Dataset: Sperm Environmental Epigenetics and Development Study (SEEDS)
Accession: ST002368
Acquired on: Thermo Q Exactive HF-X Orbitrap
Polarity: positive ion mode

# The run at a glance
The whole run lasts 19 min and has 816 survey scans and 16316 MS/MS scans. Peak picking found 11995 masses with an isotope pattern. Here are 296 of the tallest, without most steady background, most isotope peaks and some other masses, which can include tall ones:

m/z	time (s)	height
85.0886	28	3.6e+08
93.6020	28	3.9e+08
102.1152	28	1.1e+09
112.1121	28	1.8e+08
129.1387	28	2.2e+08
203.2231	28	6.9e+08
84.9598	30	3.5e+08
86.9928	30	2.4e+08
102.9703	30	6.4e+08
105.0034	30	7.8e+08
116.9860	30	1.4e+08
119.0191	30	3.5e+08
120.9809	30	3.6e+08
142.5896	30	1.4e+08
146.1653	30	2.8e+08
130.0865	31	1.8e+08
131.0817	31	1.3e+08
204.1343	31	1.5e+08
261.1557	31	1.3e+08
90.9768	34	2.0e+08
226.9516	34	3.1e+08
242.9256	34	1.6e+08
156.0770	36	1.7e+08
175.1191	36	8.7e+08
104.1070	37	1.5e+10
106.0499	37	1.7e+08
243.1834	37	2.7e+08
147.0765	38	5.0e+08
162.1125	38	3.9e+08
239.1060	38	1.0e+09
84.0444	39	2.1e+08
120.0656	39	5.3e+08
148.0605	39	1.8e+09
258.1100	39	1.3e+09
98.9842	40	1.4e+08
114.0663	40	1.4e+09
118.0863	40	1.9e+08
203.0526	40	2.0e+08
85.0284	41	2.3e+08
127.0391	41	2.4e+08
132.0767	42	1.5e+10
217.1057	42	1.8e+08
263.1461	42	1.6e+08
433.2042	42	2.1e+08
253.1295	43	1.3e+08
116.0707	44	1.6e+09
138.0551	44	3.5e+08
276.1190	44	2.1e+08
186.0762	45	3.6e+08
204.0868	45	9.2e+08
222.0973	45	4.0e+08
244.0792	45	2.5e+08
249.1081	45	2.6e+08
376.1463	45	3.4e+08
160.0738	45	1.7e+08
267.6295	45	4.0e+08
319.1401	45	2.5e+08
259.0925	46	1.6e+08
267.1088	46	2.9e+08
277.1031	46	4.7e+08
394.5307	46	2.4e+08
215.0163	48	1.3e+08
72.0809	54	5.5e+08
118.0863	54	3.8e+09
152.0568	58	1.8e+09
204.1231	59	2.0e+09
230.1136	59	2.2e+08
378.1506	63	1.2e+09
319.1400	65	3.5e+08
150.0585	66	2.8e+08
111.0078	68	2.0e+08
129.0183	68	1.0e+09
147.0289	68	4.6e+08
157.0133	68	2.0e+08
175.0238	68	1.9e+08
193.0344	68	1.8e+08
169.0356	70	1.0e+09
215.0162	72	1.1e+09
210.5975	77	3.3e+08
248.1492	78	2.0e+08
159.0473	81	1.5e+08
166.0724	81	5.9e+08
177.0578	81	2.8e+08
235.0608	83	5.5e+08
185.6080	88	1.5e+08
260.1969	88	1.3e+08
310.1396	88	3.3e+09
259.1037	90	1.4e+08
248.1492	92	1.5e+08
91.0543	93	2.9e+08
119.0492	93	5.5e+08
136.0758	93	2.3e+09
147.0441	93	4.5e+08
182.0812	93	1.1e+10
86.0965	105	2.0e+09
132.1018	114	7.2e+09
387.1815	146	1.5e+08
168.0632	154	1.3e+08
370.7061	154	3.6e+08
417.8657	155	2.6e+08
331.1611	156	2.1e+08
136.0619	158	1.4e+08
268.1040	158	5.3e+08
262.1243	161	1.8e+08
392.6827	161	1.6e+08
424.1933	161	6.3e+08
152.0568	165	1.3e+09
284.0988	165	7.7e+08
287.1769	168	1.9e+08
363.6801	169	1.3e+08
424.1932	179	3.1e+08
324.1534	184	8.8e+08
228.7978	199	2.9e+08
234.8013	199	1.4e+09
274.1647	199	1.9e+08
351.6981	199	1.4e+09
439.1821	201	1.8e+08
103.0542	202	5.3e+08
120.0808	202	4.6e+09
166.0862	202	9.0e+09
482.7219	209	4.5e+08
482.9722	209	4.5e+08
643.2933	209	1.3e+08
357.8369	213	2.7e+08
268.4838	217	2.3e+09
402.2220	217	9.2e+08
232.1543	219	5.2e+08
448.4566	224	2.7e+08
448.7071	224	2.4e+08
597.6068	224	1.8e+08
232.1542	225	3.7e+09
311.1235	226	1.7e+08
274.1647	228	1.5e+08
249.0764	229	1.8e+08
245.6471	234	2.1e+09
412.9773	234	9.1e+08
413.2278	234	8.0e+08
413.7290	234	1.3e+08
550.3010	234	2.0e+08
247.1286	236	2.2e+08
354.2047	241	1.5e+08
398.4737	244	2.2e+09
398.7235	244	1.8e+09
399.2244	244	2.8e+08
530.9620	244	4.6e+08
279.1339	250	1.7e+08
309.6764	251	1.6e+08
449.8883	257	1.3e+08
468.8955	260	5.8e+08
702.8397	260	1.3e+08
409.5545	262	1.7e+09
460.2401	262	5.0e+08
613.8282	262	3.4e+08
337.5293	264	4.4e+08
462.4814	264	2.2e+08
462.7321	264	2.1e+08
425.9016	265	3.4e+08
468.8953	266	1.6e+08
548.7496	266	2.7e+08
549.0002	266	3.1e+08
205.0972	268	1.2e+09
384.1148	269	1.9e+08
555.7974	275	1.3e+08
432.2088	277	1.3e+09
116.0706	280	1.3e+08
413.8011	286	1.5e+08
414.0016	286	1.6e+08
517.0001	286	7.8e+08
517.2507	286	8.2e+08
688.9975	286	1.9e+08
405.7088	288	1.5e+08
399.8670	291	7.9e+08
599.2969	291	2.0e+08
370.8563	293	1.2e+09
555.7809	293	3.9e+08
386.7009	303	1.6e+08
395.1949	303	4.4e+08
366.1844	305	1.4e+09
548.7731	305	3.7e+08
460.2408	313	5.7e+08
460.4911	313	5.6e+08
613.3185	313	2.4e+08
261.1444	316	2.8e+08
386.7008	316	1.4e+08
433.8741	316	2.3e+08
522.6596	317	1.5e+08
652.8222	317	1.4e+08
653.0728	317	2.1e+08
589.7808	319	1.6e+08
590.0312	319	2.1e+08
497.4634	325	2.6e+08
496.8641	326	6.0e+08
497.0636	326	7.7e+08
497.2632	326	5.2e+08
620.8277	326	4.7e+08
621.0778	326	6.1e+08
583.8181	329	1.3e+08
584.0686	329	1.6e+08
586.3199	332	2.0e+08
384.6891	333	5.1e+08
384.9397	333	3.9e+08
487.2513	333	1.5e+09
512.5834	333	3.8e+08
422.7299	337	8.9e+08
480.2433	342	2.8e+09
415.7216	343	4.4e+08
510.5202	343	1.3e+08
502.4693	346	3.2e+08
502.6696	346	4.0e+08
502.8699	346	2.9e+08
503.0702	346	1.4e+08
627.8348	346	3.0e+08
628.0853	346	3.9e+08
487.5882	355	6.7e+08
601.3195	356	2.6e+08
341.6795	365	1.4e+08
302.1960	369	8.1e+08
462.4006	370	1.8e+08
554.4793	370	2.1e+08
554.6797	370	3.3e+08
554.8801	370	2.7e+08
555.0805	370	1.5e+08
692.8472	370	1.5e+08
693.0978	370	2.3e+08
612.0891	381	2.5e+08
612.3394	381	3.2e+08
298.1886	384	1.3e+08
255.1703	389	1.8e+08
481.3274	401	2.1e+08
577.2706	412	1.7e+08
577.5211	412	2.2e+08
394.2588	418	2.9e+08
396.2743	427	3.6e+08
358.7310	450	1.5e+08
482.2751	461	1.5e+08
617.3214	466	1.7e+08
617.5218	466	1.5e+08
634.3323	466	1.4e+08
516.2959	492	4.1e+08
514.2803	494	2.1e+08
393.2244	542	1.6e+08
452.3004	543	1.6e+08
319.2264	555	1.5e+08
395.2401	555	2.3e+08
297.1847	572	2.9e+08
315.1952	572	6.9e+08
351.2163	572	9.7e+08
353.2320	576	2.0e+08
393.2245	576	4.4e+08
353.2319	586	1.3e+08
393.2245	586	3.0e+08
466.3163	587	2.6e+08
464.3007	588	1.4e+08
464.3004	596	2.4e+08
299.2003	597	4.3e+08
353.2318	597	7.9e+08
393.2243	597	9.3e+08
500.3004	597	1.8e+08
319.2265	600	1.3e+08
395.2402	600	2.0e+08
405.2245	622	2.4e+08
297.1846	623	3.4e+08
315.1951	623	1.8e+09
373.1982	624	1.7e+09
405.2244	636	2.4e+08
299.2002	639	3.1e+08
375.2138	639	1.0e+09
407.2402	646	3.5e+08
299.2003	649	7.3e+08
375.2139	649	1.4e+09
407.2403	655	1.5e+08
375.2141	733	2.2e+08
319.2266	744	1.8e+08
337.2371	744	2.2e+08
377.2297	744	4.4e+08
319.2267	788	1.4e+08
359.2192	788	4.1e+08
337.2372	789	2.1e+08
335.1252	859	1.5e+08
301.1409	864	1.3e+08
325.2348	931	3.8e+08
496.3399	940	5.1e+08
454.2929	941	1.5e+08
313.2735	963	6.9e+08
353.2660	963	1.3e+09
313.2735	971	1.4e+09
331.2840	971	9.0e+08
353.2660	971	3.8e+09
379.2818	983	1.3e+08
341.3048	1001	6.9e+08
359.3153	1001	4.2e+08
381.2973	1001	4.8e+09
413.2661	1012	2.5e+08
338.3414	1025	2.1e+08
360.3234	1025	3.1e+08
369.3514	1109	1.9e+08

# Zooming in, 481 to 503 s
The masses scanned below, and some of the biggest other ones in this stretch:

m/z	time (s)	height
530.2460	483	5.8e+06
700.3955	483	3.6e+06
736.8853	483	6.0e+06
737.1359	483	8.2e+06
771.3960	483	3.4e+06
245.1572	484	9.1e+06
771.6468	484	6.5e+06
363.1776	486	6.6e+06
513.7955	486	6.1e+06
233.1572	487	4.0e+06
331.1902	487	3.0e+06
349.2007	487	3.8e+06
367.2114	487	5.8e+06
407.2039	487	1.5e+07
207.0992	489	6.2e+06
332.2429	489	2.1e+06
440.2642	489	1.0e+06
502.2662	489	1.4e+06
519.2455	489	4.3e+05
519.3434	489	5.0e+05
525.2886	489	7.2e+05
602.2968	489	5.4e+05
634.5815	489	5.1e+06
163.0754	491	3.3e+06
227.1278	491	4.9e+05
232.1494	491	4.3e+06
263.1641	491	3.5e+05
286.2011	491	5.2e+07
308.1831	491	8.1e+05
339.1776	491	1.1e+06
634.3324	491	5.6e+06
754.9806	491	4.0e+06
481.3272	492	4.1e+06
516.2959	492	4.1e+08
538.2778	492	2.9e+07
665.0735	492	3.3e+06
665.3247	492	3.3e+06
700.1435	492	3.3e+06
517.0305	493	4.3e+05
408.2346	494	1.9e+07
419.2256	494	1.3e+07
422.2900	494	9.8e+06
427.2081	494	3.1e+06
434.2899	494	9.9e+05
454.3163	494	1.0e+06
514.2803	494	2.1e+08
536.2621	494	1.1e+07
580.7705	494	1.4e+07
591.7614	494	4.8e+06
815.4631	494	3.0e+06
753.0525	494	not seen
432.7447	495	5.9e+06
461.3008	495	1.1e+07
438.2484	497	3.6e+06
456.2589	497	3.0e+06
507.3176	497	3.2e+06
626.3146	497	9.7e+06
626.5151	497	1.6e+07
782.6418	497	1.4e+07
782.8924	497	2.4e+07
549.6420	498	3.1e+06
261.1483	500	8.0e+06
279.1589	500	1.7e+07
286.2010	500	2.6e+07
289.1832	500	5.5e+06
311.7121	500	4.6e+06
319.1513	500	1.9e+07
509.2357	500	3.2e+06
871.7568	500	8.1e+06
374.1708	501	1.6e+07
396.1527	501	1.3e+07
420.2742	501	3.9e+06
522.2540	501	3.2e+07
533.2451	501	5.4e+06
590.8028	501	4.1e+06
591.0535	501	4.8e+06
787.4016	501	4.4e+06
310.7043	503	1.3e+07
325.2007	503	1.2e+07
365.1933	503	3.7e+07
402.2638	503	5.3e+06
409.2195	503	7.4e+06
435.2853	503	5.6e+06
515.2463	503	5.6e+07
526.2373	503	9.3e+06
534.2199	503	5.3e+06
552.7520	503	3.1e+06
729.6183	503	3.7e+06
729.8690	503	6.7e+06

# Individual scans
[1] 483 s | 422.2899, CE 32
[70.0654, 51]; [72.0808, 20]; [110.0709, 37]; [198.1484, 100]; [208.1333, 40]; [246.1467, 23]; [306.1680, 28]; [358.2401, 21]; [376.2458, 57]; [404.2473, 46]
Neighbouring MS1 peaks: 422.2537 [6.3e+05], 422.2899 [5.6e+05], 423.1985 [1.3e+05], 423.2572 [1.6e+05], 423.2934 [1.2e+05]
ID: Best ion formula, uncertain: C24H40NO5+. The spectrum may be mixed.
Annotated peaks:
  m/z 208.1333 C12H18NO2+
  m/z 198.1484 C11H20NO2+
  m/z 72.0808 C4H10N+
  m/z 70.0654 C4H8N+

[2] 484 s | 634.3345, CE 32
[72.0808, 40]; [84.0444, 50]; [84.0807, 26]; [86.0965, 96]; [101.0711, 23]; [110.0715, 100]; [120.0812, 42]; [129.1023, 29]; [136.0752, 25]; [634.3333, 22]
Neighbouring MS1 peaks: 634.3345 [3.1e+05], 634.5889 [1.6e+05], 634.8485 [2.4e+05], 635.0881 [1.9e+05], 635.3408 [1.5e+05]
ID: Low-mass fragments fit 129.1023 C6H13N2O+, 120.0812 C8H10N+, 110.0715 C5H8N3+, 101.0711 C4H9N2O+, 86.0965 C5H12N+, 84.0807 C5H10N+, 84.0444 C4H6NO+, 72.0808 C4H10N+. Possible markers: 120.0812 (phenylalanine immonium), 110.0715 (histidine immonium), 86.0965 (leucine or isoleucine immonium). The spectrum may be mixed.

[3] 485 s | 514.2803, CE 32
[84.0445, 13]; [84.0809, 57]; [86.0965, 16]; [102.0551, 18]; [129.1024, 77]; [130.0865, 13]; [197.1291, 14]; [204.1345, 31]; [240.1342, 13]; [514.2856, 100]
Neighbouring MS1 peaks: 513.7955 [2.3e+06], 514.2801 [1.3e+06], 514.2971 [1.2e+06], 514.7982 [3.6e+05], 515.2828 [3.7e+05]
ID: Low-mass fragments fit 130.0865 C6H12NO2+, 129.1024 C6H13N2O+, 102.0551 C4H8NO2+, 86.0965 C5H12N+, 84.0809 C5H10N+, 84.0445 C4H6NO+. Possible markers: 86.0965 (leucine or isoleucine immonium), 84.0809 (lysine or pipecolate immonium), 84.0445 (glutamate or glutamine fragment). The spectrum may be mixed.

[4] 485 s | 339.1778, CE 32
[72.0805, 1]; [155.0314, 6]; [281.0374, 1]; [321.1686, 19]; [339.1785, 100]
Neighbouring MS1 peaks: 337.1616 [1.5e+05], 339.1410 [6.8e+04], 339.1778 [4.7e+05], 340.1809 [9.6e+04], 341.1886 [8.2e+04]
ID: Best ion formula, uncertain: C16H28NaO6+.
Annotated peaks:
  m/z 339.1785 C16H28NaO6+ (precursor)
  m/z 321.1686 C16H26NaO5+ loss of H2O
  m/z 155.0314 C5H8NaO4+

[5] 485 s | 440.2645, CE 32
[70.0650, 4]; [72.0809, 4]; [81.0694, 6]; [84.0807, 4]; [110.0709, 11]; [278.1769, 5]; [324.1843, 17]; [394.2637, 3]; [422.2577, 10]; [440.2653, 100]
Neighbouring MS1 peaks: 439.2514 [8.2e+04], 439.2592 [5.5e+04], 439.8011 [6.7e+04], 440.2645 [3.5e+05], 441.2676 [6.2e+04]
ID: Low-mass fragments fit 110.0709 C5H8N3+, 84.0807 C5H10N+, 81.0694 C6H9+, 72.0809 C4H10N+, 70.0650 C4H8N+. Possible markers: 110.0709 (histidine immonium), 84.0807 (lysine or pipecolate immonium), 70.0650 (proline immonium).

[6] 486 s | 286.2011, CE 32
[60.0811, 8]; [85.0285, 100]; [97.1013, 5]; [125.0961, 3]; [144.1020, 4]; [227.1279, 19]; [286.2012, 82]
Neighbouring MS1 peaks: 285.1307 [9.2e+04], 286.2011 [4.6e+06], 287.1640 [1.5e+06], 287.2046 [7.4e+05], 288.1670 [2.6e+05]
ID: Composition C15H28NO4+; not identified further. Class: Fatty Acyls.
Annotated peaks:
  m/z 286.2012 C15H28NO4+ (precursor)
  m/z 227.1279 C12H19O4+ loss of C3H9N
  m/z 97.1013 C7H13+
  m/z 85.0285 C4H5O2+
  m/z 60.0811 C3H10N+

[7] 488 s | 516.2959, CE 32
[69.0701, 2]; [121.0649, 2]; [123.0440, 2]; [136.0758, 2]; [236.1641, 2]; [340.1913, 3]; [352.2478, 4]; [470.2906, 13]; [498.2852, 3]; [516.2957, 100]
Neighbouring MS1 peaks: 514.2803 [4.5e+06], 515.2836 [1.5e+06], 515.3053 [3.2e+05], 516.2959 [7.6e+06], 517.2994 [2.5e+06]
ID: Likely formula C29H41NO7 ([M+H]+, ion C29H42NO7+).
Annotated peaks:
  m/z 516.2957 C29H42NO7+ (precursor)
  m/z 498.2852 C29H40NO6+ loss of H2O
  m/z 470.2906 C28H40NO5+ loss of CH2O2
  m/z 352.2478 C20H34NO4+
  m/z 340.1913 C21H26NO3+
  m/z 236.1641 C14H22NO2+
  m/z 136.0758 C8H10NO+
  m/z 123.0440 C7H7O2+
  m/z 121.0649 C8H9O+
  m/z 69.0701 C5H9+

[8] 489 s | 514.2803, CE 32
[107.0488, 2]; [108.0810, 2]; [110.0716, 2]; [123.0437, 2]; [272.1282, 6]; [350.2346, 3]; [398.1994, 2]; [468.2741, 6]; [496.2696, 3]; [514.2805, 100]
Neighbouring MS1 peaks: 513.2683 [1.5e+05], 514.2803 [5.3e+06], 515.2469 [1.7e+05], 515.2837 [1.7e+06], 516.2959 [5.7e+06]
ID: Composition C29H40NO7+; not identified further.
Annotated peaks:
  m/z 514.2805 C29H40NO7+ (precursor)
  m/z 496.2696 C29H38NO6+ loss of H2O
  m/z 468.2741 C28H38NO5+ loss of CH2O2
  m/z 272.1282 C16H18NO3+
  m/z 123.0437 C7H7O2+
  m/z 108.0810 C7H10N+
  m/z 107.0488 C7H7O+

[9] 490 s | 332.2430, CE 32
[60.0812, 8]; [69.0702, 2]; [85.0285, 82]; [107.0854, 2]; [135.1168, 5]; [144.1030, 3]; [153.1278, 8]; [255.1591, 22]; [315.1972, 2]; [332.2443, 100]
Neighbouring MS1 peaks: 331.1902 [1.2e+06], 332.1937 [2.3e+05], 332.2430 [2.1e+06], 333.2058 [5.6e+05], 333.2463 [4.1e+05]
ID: Fragments are those of a acylcarnitine. Mass fits CAR 10:0;O, C17H33NO5, as [M+H]+. Only the carbons, unsaturation and extra oxygens of the chain are known.
Annotated peaks:
  m/z 332.2443 C17H34NO5+ (precursor)
  m/z 255.1591 C14H23O4+
  m/z 153.1278 C10H17O+
  m/z 135.1168 C10H15+
  m/z 85.0285 C4H5O2+
  m/z 60.0812 C3H10N+

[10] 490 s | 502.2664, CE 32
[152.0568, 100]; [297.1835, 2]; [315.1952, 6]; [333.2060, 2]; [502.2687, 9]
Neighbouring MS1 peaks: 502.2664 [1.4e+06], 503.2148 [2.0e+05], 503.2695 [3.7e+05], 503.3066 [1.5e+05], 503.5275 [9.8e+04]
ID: Best ion formula, uncertain: C25H36N5O6+.
Chance of each structure for C25H35N5O6 [M+H]+:
  O=C(CCCC=CCC1C(=O)CC(O)C1C=CC(O)CCCCCO)Nc1nc2[nH]cnc2c(=O)[nH]1 (in silico) 0.12
  none of these 0.88
Annotated peaks:
  m/z 502.2687 C25H36N5O6+ (precursor)
  m/z 315.1952 C20H27O3+
  m/z 152.0568 C5H6N5O+

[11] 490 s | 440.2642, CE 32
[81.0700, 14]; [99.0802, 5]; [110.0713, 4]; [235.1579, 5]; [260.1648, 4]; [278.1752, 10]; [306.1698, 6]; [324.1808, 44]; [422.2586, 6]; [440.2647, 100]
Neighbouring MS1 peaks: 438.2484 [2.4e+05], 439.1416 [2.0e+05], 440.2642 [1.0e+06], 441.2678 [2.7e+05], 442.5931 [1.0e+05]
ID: Low-mass fragments fit 110.0713 C5H8N3+, 99.0802 C6H11O+, 81.0700 C6H9+.

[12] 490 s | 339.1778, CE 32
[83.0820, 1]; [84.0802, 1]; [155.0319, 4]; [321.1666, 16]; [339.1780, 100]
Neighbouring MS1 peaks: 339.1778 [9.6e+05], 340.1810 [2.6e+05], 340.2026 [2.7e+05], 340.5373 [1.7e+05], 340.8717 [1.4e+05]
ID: Composition C16H28NaO6+; not identified further.
Annotated peaks:
  m/z 339.1780 C16H28NaO6+ (precursor)
  m/z 321.1666 C16H26NaO5+ loss of H2O
  m/z 155.0319 C5H8NaO4+

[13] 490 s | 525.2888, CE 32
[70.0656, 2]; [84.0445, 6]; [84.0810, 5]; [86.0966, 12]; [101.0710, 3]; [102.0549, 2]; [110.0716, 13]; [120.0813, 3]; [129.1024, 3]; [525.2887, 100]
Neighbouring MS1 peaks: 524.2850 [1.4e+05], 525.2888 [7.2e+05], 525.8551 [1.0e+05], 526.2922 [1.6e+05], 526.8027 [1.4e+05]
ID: Low-mass fragments fit 129.1024 C6H13N2O+, 120.0813 C8H10N+, 110.0716 C5H8N3+, 102.0549 C4H8NO2+, 101.0710 C4H9N2O+, 86.0966 C5H12N+, 84.0810 C5H10N+, 84.0445 C4H6NO+, 70.0656 C4H8N+. Possible markers: 120.0813 (phenylalanine immonium), 110.0716 (histidine immonium), 86.0966 (leucine or isoleucine immonium).

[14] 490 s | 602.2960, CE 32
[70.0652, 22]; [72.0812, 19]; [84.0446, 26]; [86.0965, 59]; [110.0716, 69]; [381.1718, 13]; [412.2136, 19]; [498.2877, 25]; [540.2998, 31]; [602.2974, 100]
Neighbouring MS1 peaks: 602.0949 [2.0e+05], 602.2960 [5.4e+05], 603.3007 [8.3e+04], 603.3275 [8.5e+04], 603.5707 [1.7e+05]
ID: Low-mass fragments fit 110.0716 C5H8N3+, 86.0965 C5H12N+, 84.0446 C4H6NO+, 72.0812 C4H10N+, 70.0652 C4H8N+. Possible markers: 110.0716 (histidine immonium), 86.0965 (leucine or isoleucine immonium), 84.0446 (glutamate or glutamine fragment).

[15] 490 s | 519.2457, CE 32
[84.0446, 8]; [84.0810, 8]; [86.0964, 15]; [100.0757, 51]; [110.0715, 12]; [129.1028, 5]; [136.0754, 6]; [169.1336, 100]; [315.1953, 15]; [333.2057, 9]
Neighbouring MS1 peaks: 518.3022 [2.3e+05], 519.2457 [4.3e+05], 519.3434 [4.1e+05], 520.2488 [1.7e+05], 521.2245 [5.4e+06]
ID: Low-mass fragments fit 169.1336 C9H17N2O+, 136.0754 C8H10NO+, 110.0715 C5H8N3+, 100.0757 C5H10NO+, 86.0964 C5H12N+, 84.0810 C5H10N+, 84.0446 C4H6NO+. The spectrum may be mixed.

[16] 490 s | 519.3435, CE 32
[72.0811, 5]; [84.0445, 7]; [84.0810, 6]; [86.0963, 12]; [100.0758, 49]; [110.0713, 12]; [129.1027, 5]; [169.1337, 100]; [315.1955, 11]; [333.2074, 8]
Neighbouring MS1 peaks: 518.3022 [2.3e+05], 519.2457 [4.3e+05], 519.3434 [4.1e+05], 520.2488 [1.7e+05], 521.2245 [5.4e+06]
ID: Best ion formula, uncertain: C29H47N2O6+. The spectrum may be mixed.
Chance of each structure for C29H48N2O7 [M+H-H2O]+:
  C=CC1(C)CC(=O)C2(O)C(C)(O1)C(OC(=O)CCCN1CCN(C)CC1)C(O)C1C(C)(C)CCC(O)C12C 0.38
  none of these 0.62
Annotated peaks:
  m/z 333.2074 C20H29O4+
  m/z 315.1955 C20H27O3+
  m/z 169.1337 C9H17N2O+
  m/z 129.1027 C6H13N2O+
  m/z 100.0758 C5H10NO+
  m/z 86.0963 C5H12N+
  m/z 84.0810 C5H10N+
  m/z 84.0445 C4H6NO+
  m/z 72.0811 C4H10N+

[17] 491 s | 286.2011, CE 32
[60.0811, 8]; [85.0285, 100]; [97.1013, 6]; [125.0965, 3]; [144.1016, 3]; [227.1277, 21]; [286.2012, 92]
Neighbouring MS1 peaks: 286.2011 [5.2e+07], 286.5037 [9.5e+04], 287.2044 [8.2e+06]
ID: Composition C15H28NO4+; not identified further. Class: Fatty Acyls.
Annotated peaks:
  m/z 286.2012 C15H28NO4+ (precursor)
  m/z 227.1277 C12H19O4+ loss of C3H9N
  m/z 97.1013 C7H13+
  m/z 85.0285 C4H5O2+
  m/z 60.0811 C3H10N+

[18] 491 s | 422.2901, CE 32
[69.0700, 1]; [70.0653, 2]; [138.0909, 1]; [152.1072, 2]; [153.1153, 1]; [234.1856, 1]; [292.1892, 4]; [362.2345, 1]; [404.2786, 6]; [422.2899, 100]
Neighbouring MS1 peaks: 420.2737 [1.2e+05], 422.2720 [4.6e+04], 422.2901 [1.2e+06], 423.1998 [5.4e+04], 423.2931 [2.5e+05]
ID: Best ion formula, uncertain: C24H40NO5+.
Chance of each structure for C24H39NO5 [M+H]+:
  CN(CCO)CC(O)C1CCC2(O)C3=CC(=O)C4CCC(O)CC4(C)C3CCC12C 0.05
  COCCNC(C)C1CCC2(O)C3=CC(=O)C4CC(O)C(O)CC4(C)C3CCC12C 0.04
  CN(CCO)CC(O)C1CCC2(O)C3=CC(=O)C4CC(O)CCC4(C)C3CCC12C 0.04
  none of these 0.87
Annotated peaks:
  m/z 422.2899 C24H40NO5+ (precursor)
  m/z 404.2786 C24H38NO4+ loss of H2O
  m/z 234.1856 C15H24NO+
  m/z 152.1072 C9H14NO+
  m/z 138.0909 C8H12NO+
  m/z 70.0653 C4H8N+
  m/z 69.0700 C5H9+

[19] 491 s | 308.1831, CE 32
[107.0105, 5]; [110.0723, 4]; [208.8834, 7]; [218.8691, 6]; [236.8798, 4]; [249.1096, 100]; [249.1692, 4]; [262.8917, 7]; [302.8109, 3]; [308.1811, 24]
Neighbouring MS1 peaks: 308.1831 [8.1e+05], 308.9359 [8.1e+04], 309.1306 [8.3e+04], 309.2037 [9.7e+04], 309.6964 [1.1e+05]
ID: Best ion formula, uncertain: C15H27NNaO4+.
Annotated peaks:
  m/z 308.1811 C15H27NNaO4+ (precursor)
  m/z 249.1096 C12H18NaO4+ loss of C3H9N
  m/z 107.0105 C4H4NaO2+

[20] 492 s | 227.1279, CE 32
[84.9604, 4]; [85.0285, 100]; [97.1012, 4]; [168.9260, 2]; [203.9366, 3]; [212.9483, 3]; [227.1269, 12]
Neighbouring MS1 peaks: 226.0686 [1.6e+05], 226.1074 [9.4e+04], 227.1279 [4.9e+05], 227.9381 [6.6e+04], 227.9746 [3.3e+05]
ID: Comes out with scan 6, which has this ion among its fragments, so it may be a piece broken off in the ion source. Without that clue: Likely formula C12H18O4 ([M+H]+, ion C12H19O4+).
Annotated peaks:
  m/z 227.1269 C12H19O4+ (precursor)
  m/z 85.0285 C4H5O2+

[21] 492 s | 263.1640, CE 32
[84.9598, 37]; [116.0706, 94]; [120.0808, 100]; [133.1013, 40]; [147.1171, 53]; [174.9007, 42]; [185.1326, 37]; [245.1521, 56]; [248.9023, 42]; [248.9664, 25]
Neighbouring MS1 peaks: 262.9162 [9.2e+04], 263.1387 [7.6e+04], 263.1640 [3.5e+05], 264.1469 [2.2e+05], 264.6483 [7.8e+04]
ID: Low-mass fragments fit 147.1171 C11H15+, 133.1013 C10H13+.

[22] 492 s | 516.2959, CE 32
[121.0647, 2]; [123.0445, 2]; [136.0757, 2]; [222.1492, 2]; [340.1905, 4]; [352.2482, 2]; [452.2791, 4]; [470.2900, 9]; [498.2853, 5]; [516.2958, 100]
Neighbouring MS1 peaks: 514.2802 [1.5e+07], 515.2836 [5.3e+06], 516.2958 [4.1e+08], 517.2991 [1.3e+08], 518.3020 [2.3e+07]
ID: Likely formula C29H41NO7 ([M+H]+, ion C29H42NO7+).
Annotated peaks:
  m/z 516.2958 C29H42NO7+ (precursor)
  m/z 498.2853 C29H40NO6+ loss of H2O
  m/z 470.2900 C28H40NO5+ loss of CH2O2
  m/z 452.2791 C28H38NO4+ loss of CH2O2 + H2O
  m/z 352.2482 C20H34NO4+
  m/z 340.1905 C21H26NO3+
  m/z 222.1492 C13H20NO2+
  m/z 136.0757 C8H10NO+
  m/z 123.0445 C7H7O2+
  m/z 121.0647 C8H9O+

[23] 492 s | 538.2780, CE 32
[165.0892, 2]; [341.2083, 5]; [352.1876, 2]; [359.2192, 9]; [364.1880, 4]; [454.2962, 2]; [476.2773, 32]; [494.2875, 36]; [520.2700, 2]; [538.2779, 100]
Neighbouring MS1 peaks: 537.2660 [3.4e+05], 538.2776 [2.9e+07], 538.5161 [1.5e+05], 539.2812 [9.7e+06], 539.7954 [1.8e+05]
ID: Comes out with scan 7, and the two masses fit one molecule, C29H41NO7, as [M+H]+ there and [M+Na]+ here. That would make the ion C29H41NNaO7+.
Annotated peaks:
  m/z 538.2779 C29H41NNaO7+ (precursor)
  m/z 494.2875 C28H41NNaO5+ loss of CO2
  m/z 476.2773 C28H39NNaO4+ loss of CH2O3
  m/z 454.2962 C28H40NO4+ loss of CHNaO3
  m/z 364.1880 C21H27NNaO3+
  m/z 359.2192 C20H32NaO4+
  m/z 352.1876 C20H27NNaO3+
  m/z 341.2083 C20H30NaO3+
  m/z 165.0892 C8H14NaO2+

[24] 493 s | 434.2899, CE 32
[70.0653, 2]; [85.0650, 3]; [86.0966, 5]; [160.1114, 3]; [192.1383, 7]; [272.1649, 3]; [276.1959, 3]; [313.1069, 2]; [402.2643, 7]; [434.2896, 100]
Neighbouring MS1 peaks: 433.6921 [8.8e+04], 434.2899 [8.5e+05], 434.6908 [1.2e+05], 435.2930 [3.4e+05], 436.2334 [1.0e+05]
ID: Best ion formula, uncertain: C25H40NO5+.
Annotated peaks:
  m/z 434.2896 C25H40NO5+ (precursor)
  m/z 402.2643 C24H36NO4+ loss of CH4O
  m/z 276.1959 C17H26NO2+
  m/z 272.1649 C17H22NO2+
  m/z 192.1383 C12H18NO+
  m/z 160.1114 C11H14N+
  m/z 86.0966 C5H12N+
  m/z 85.0650 C5H9O+
  m/z 70.0653 C4H8N+

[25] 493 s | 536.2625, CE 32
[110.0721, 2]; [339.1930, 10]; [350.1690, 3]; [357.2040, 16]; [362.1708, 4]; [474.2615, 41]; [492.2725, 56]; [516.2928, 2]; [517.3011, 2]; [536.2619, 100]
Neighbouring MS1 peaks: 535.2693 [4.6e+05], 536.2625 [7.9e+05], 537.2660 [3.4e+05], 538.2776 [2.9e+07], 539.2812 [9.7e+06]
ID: Likely formula C29H39NO7 ([M+Na]+, ion C29H39NNaO7+).
Annotated peaks:
  m/z 536.2619 C29H39NNaO7+ (precursor)
  m/z 492.2725 C28H39NNaO5+ loss of CO2
  m/z 474.2615 C28H37NNaO4+ loss of CH2O3
  m/z 357.2040 C20H30NaO4+
  m/z 339.1930 C20H28NaO3+

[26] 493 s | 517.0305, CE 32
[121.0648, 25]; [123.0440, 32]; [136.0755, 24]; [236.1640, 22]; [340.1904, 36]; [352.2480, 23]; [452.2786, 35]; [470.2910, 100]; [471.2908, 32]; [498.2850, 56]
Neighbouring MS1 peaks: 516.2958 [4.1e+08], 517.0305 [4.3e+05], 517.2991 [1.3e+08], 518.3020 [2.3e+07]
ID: Low-mass fragments fit 136.0755 C8H10NO+, 123.0440 C7H7O2+, 121.0648 C8H9O+. Possible markers: 136.0755 (tyrosine immonium). The spectrum may be mixed.

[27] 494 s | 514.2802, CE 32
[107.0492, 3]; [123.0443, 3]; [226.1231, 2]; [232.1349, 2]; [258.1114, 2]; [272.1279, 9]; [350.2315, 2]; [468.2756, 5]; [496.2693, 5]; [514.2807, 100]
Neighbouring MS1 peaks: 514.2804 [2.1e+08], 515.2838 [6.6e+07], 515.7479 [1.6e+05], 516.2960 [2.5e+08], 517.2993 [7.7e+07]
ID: Appears at about the same time as scan 25, and together they fit one molecule, C29H39NO7, as [M+Na]+ there and [M+H]+ here. So this ion is probably C29H40NO7+.
Annotated peaks:
  m/z 514.2807 C29H40NO7+ (precursor)
  m/z 496.2693 C29H38NO6+ loss of H2O
  m/z 468.2756 C28H38NO5+ loss of CH2O2
  m/z 272.1279 C16H18NO3+
  m/z 226.1231 C15H16NO+
  m/z 123.0443 C7H7O2+
  m/z 107.0492 C7H7O+

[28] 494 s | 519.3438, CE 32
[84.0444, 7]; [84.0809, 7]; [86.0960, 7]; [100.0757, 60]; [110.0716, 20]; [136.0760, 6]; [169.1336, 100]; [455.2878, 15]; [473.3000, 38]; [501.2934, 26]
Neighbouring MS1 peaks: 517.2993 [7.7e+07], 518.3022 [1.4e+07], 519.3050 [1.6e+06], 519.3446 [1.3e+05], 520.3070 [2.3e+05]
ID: Best ion formula, uncertain: C29H47N2O6+. The spectrum may be mixed.
Chance of each structure for C29H48N2O7 [M+H-H2O]+:
  C=CC1(C)CC(=O)C2(O)C(C)(O1)C(OC(=O)CCCN1CCN(C)CC1)C(O)C1C(C)(C)CCC(O)C12C 0.38
  none of these 0.62
Annotated peaks:
  m/z 473.3000 C27H41N2O5+ loss of C2H6O
  m/z 169.1336 C9H17N2O+
  m/z 136.0760 C8H10NO+
  m/z 100.0757 C5H10NO+
  m/z 86.0960 C5H12N+
  m/z 84.0809 C5H10N+
  m/z 84.0444 C4H6NO+

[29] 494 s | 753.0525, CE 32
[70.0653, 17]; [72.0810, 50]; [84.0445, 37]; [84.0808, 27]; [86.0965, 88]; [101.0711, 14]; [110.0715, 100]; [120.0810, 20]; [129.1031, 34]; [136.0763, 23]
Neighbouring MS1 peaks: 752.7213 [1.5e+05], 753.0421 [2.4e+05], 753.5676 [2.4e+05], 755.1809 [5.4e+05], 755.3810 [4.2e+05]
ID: Low-mass fragments fit 136.0763 C8H10NO+, 120.0810 C8H10N+, 110.0715 C5H8N3+, 101.0711 C4H9N2O+, 86.0965 C5H12N+, 84.0808 C5H10N+, 84.0445 C4H6NO+, 72.0810 C4H10N+, 70.0653 C4H8N+. Possible markers: 136.0763 (tyrosine immonium), 120.0810 (phenylalanine immonium), 110.0715 (histidine immonium).

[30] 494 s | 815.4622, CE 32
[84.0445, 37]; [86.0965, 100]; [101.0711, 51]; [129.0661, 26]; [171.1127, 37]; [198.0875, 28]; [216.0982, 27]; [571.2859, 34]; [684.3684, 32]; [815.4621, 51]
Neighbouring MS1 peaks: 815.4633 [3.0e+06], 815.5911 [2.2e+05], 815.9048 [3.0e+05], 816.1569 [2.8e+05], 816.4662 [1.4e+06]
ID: Likely formula C35H62N10O12 ([M+H]+, ion C35H63N10O12+).
Annotated peaks:
  m/z 815.4621 C35H63N10O12+ (precursor)
  m/z 216.0982 C8H14N3O4+
  m/z 198.0875 C8H12N3O3+
  m/z 171.1127 C8H15N2O2+
  m/z 129.0661 C5H9N2O2+
  m/z 101.0711 C4H9N2O+
  m/z 86.0965 C5H12N+
  m/z 84.0445 C4H6NO+

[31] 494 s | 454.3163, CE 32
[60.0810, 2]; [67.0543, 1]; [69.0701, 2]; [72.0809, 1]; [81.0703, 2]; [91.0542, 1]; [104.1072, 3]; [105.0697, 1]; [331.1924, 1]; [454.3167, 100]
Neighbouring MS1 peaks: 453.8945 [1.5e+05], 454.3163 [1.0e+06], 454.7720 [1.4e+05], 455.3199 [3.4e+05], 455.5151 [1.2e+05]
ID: Best ion formula, uncertain: C25H44NO6+.
Annotated peaks:
  m/z 454.3167 C25H44NO6+ (precursor)
  m/z 105.0697 C8H9+
  m/z 104.1072 C5H14NO+
  m/z 91.0542 C7H7+
  m/z 81.0703 C6H9+
  m/z 72.0809 C4H10N+
  m/z 69.0701 C5H9+
  m/z 67.0543 C5H7+
  m/z 60.0810 C3H10N+

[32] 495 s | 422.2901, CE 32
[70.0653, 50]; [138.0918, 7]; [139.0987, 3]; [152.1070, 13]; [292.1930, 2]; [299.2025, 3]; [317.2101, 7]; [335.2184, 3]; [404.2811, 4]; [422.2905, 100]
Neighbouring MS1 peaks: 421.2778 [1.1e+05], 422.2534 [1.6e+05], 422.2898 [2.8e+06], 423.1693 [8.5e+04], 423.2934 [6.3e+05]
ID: Best ion formula, uncertain: C24H40NO5+. This scan alone may not settle the call.
Annotated peaks:
  m/z 422.2905 C24H40NO5+ (precursor)
  m/z 404.2811 C24H38NO4+ loss of H2O
  m/z 152.1070 C9H14NO+
  m/z 138.0918 C8H12NO+
  m/z 70.0653 C4H8N+

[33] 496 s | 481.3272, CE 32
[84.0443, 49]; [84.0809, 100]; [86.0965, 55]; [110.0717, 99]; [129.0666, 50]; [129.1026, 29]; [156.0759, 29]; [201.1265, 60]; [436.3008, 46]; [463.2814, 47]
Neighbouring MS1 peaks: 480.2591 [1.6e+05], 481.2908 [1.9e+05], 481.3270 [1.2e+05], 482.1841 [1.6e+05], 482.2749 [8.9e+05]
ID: Best ion formula, uncertain: C26H45N2O6+. Another ion of the same compound would help confirm this. The spectrum may be mixed.
Annotated peaks:
  m/z 129.1026 C6H13N2O+
  m/z 129.0666 C5H9N2O2+
  m/z 86.0965 C5H12N+
  m/z 84.0809 C5H10N+
  m/z 84.0443 C4H6NO+

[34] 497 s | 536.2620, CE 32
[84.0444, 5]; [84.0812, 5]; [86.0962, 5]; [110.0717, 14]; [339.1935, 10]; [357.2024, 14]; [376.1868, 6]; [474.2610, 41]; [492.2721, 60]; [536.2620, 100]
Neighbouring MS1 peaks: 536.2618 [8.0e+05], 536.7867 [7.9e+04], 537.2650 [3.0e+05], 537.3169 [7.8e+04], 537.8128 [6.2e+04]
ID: Likely formula C29H39NO7 ([M+Na]+, ion C29H39NNaO7+).
Annotated peaks:
  m/z 536.2620 C29H39NNaO7+ (precursor)
  m/z 492.2721 C28H39NNaO5+ loss of CO2
  m/z 474.2610 C28H37NNaO4+ loss of CH2O3
  m/z 339.1935 C20H28NaO3+
  m/z 86.0962 C5H12N+
  m/z 84.0812 C5H10N+
  m/z 84.0444 C4H6NO+

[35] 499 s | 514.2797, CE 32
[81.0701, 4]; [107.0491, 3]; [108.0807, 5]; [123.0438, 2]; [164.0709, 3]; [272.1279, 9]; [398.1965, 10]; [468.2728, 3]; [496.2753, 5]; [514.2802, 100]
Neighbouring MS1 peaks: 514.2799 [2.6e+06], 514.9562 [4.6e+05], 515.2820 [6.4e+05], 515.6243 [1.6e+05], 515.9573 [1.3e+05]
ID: Appears at about the same time as scan 25, and together they fit one molecule, C29H39NO7, as [M+Na]+ there and [M+H]+ here. That would make the ion C29H40NO7+.
Annotated peaks:
  m/z 514.2802 C29H40NO7+ (precursor)
  m/z 398.1965 C23H28NO5+
  m/z 272.1279 C16H18NO3+
  m/z 164.0709 C9H10NO2+
  m/z 123.0438 C7H7O2+
  m/z 108.0807 C7H10N+
  m/z 107.0491 C7H7O+
  m/z 81.0701 C6H9+

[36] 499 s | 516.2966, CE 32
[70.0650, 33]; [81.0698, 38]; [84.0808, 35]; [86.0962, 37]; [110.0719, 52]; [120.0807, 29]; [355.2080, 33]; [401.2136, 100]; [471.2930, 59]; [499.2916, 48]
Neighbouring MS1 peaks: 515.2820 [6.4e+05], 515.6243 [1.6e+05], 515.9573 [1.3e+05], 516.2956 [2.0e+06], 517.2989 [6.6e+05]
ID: Likely formula C29H41NO7 ([M+H]+, ion C29H42NO7+). This scan alone may not settle the call.
Annotated peaks:
  m/z 499.2916 C29H41NO6+•
  m/z 120.0807 C8H10N+
  m/z 86.0962 C5H12N+
  m/z 84.0808 C5H10N+
  m/z 81.0698 C6H9+
  m/z 70.0650 C4H8N+

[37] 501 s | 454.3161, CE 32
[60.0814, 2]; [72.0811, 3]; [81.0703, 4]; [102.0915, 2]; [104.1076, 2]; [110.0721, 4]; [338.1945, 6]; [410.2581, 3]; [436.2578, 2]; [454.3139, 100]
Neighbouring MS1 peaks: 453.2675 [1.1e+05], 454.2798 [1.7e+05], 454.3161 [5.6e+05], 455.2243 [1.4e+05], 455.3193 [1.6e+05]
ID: Low-mass fragments fit 104.1076 C5H14NO+, 102.0915 C5H12NO+, 81.0703 C6H9+, 72.0811 C4H10N+, 60.0814 C3H10N+. Possible markers: 104.1076 (choline).

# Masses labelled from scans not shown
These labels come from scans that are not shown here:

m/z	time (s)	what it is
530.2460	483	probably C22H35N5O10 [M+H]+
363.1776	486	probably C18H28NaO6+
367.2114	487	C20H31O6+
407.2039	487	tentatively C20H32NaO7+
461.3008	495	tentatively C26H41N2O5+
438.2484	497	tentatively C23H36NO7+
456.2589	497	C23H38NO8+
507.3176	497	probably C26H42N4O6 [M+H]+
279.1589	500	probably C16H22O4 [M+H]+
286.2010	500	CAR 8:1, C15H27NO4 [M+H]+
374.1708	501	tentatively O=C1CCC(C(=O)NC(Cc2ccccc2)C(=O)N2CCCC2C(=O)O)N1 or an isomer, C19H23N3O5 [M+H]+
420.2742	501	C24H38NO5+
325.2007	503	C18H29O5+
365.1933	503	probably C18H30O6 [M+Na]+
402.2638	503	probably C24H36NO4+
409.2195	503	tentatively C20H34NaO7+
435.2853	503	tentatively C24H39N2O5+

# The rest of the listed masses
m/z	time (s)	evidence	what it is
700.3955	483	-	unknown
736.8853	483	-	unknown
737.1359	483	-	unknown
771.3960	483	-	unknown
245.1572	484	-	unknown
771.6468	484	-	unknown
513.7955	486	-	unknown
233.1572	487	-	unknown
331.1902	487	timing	probably [M+H-2H2O]+ of the molecule that gives 367.2114 (C20H30O6)
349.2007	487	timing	probably [M+H-H2O]+ of the molecule that gives 367.2114 (C20H30O6)
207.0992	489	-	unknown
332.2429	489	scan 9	CAR 10:0;O, C17H33NO5 [M+H]+
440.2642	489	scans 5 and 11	unknown
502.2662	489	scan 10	tentatively C25H36N5O6+
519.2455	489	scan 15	unknown
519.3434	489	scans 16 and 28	tentatively C29H47N2O6+ (the spectrum may be mixed)
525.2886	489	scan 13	unknown
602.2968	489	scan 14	unknown
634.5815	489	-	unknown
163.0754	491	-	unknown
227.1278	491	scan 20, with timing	C12H19O4+, probably an in-source fragment of the molecule that gives 286.2011 (C15H28NO4+)
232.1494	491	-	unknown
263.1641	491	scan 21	unknown
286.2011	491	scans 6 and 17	C15H28NO4+
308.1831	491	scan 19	tentatively C15H27NNaO4+
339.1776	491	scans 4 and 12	tentatively C16H28NaO6+
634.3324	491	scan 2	unknown
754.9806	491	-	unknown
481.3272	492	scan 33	tentatively C26H45N2O6+ (the spectrum may be mixed)
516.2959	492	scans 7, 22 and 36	probably C29H41NO7 [M+H]+
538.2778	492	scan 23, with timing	probably [M+Na]+ of the molecule that gives 516.2959 (C29H41NO7)
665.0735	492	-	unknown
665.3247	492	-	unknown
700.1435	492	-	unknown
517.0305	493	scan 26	unknown
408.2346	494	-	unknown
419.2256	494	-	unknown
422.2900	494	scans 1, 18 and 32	tentatively C24H40NO5+ (the spectrum may be mixed)
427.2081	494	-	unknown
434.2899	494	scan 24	tentatively C25H40NO5+
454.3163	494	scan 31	tentatively C25H44NO6+
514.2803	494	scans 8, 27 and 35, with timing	probably [M+H]+ of the molecule that gives 536.2621 (C29H39NO7)
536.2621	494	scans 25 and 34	probably C29H39NO7 [M+Na]+
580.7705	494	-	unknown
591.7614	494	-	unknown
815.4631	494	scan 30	probably C35H62N10O12 [M+H]+
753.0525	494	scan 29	unknown
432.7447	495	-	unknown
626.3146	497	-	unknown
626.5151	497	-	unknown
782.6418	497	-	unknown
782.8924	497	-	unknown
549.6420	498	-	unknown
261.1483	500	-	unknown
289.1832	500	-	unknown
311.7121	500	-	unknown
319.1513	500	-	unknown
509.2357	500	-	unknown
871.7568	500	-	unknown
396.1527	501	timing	probably [M+Na]+ of the molecule that gives 374.1708 (C19H23N3O5)
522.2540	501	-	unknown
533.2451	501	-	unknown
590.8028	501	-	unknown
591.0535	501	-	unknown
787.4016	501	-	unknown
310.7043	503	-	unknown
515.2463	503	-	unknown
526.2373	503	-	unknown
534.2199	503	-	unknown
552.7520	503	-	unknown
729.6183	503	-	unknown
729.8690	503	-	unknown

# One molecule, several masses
- At 487 s, 3 masses probably come from one molecule, C20H30O6: 367.2114 [M+H]+, 349.2007 [M+H-H2O]+ and 331.1902 [M+H-2H2O]+.
- At 492 s, 2 masses probably come from one molecule, C29H41NO7: 516.2959 [M+H]+ and 538.2778 [M+Na]+.
- At 494 s, 2 masses probably come from one molecule, C29H39NO7: 536.2621 [M+Na]+ and 514.2803 [M+H]+.
- At 501 s, 2 masses probably come from one molecule, tentatively O=C1CCC(C(=O)NC(Cc2ccccc2)C(=O)N2CCCC2C(=O)O)N1 or an isomer (C19H23N3O5): 374.1708 [M+H]+ and 396.1527 [M+Na]+.